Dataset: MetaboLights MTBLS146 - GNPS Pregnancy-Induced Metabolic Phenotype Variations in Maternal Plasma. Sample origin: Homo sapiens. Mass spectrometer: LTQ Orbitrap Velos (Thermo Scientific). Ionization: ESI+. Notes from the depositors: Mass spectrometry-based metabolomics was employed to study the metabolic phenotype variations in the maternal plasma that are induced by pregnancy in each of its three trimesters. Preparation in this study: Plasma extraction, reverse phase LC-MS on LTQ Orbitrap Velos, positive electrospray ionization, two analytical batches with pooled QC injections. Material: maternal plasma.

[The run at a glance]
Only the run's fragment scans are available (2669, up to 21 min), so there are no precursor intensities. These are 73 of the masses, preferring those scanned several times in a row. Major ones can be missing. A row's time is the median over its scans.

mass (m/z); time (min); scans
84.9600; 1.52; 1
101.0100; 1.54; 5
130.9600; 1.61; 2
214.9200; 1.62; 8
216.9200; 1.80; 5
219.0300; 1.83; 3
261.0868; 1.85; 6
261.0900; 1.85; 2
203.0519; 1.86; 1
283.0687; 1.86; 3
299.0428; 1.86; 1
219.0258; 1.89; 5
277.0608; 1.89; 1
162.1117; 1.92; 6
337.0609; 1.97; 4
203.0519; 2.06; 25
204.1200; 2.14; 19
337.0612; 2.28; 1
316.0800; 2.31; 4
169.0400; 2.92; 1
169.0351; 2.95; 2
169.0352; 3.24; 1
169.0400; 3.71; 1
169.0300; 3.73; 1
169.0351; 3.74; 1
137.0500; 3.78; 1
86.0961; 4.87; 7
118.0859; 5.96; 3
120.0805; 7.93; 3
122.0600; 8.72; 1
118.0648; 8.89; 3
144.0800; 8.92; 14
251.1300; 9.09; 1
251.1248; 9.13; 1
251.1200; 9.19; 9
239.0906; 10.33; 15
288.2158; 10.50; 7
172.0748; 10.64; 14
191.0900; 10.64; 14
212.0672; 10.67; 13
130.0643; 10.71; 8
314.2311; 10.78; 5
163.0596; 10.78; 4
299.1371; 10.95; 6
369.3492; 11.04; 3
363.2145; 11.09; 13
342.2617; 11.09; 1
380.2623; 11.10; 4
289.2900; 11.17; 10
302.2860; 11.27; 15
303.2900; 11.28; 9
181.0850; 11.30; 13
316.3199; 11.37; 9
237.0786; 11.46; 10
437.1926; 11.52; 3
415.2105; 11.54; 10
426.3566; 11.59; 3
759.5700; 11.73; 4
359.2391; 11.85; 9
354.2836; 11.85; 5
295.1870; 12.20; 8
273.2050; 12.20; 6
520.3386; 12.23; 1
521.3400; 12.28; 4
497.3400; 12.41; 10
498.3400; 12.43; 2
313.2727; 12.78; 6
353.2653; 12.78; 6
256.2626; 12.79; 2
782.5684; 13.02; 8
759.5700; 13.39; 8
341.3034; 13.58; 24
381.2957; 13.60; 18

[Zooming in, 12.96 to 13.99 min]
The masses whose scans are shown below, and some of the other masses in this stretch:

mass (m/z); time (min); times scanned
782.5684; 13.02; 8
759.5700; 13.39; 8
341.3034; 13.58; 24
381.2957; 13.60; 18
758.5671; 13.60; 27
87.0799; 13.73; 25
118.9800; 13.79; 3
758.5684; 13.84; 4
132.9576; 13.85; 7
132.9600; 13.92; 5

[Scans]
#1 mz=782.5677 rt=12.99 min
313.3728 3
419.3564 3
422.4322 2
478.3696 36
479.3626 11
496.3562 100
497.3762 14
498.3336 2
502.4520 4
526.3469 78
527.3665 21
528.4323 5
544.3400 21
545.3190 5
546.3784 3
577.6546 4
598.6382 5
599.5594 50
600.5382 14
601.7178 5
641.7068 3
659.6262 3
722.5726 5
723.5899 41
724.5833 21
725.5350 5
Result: A weak lead: PC 36:4, C44H80NO8P, [M+H]+. A better scan would help confirm this.
Fragment ions: 600.5382 = C39H70NO3+; 599.5594 = C37H75O5+; 545.3190 = C28H50O8P+; 544.3400 = C28H51NO7P+; 527.3665 = C26H56O8P+; 526.3469 = C25H53NO8P+; 497.3762 = C29H54O4P+; 496.3562 = C28H51NO4P+

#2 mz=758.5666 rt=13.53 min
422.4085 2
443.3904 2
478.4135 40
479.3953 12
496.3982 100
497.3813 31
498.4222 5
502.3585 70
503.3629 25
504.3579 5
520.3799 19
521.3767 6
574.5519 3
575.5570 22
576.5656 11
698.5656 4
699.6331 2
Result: Tentative composition C42H81NO8P+. A better scan would help confirm this.

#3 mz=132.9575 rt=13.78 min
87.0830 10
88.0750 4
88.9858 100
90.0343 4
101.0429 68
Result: Reads as inorganic or metal-containing ion. A better scan would help confirm this.

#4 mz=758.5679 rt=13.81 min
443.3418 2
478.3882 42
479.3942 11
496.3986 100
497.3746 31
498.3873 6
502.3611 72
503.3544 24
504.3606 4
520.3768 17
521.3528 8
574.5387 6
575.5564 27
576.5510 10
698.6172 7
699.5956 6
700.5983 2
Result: Tentative composition C42H81NO8P+.
Fragment ions: 575.5564 = C35H76O3P+; 520.3768 = C27H55NO6P+; 502.3611 = C27H53NO5P+; 498.3873 = C25H57NO6P+; 497.3746 = C29H54O4P+; 496.3986 = C29H54NO5+; 478.3882 = C29H52NO4+

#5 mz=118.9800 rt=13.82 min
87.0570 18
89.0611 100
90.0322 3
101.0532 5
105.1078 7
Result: Reads as inorganic or metal-containing ion. A better scan would help confirm this.

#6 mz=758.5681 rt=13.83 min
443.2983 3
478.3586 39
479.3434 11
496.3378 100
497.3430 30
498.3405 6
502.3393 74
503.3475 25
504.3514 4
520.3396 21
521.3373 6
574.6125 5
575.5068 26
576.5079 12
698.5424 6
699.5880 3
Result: Tentative composition C42H81NO8P+. The call may need more than this one scan.
Fragment ions: 698.5424 = C40H77NO6P+ (C2H4O2 lost); 575.5068 = C37H67O4+; 520.3396 = C26H51NO7P+; 503.3475 = C27H52O6P+; 496.3378 = C24H51NO7P+

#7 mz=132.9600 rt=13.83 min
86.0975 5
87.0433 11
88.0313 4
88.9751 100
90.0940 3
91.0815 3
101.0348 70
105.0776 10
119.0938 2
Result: Reads as inorganic or metal-containing ion. A better scan would help confirm this.

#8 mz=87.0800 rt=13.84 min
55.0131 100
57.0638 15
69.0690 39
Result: Tentative composition C5H11O+. A better scan would help confirm this. Some main peaks are unassigned, so the spectrum may be mixed.

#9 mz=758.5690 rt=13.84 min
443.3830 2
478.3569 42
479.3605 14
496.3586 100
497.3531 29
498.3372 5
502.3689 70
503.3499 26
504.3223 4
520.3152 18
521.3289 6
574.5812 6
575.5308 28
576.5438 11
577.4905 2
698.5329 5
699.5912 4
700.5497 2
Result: Tentative composition C42H81NO8P+. A better scan would help confirm this.
Fragment ions: 576.5438 = C34H75NO3P+; 521.3289 = C26H50O8P+; 503.3499 = C27H52O6P+; 498.3372 = C27H49NO5P+

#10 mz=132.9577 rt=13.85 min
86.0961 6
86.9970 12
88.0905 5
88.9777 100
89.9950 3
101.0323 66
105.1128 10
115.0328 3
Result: Reads as inorganic or metal-containing ion. A better scan would help confirm this.

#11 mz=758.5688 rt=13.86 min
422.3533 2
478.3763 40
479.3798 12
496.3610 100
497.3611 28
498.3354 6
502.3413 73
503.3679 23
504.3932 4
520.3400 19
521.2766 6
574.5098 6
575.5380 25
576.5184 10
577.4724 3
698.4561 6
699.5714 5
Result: Tentative composition C42H81NO8P+.

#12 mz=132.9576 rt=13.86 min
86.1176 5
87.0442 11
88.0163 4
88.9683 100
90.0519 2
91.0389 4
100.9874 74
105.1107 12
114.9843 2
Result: Reads as inorganic or metal-containing ion. A better scan would help confirm this.

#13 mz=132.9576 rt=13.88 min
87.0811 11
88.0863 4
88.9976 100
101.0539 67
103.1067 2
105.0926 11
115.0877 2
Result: Reads as inorganic or metal-containing ion. A better scan would help confirm this.

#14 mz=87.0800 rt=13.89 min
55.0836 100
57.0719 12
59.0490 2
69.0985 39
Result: Ion formula C5H11O+; adduct and structure open. A better scan would help confirm this. Some main peaks are unassigned, so the spectrum may be mixed.

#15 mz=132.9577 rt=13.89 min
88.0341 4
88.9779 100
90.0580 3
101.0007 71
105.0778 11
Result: Reads as inorganic or metal-containing ion. A better scan would help confirm this.

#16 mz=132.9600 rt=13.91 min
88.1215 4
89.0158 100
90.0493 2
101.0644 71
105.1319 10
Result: Reads as inorganic or metal-containing ion. A better scan would help confirm this.

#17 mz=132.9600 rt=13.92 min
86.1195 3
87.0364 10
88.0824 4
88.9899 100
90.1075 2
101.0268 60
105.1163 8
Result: Reads as inorganic or metal-containing ion. A better scan would help confirm this.

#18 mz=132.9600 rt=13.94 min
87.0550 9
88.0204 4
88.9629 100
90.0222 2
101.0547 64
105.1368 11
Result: Reads as inorganic or metal-containing ion. A better scan would help confirm this.

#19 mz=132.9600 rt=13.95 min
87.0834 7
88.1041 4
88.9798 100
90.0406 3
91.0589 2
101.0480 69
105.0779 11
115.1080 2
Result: Reads as inorganic or metal-containing ion. A better scan would help confirm this.

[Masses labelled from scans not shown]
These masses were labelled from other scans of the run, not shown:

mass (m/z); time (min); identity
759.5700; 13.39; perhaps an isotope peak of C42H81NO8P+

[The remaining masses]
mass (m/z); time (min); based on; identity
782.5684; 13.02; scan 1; tentatively PC 36:4, C44H80NO8P [M+H]+
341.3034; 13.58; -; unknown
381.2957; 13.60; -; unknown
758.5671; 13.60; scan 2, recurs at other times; tentatively C42H81NO8P+ (perhaps background, or a peak's tail)
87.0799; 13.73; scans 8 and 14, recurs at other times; tentatively C5H11O+ (the spectrum may be mixed) (perhaps background, or a peak's tail)
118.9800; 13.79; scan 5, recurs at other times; probably an inorganic or metal-containing ion (perhaps background, or a peak's tail)
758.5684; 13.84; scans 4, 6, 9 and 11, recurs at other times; tentatively C42H81NO8P+ (perhaps background, or a peak's tail)
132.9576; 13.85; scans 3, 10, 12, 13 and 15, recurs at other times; probably an inorganic or metal-containing ion (perhaps background, or a peak's tail)
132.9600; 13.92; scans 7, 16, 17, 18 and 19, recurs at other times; probably an inorganic or metal-containing ion (perhaps background, or a peak's tail)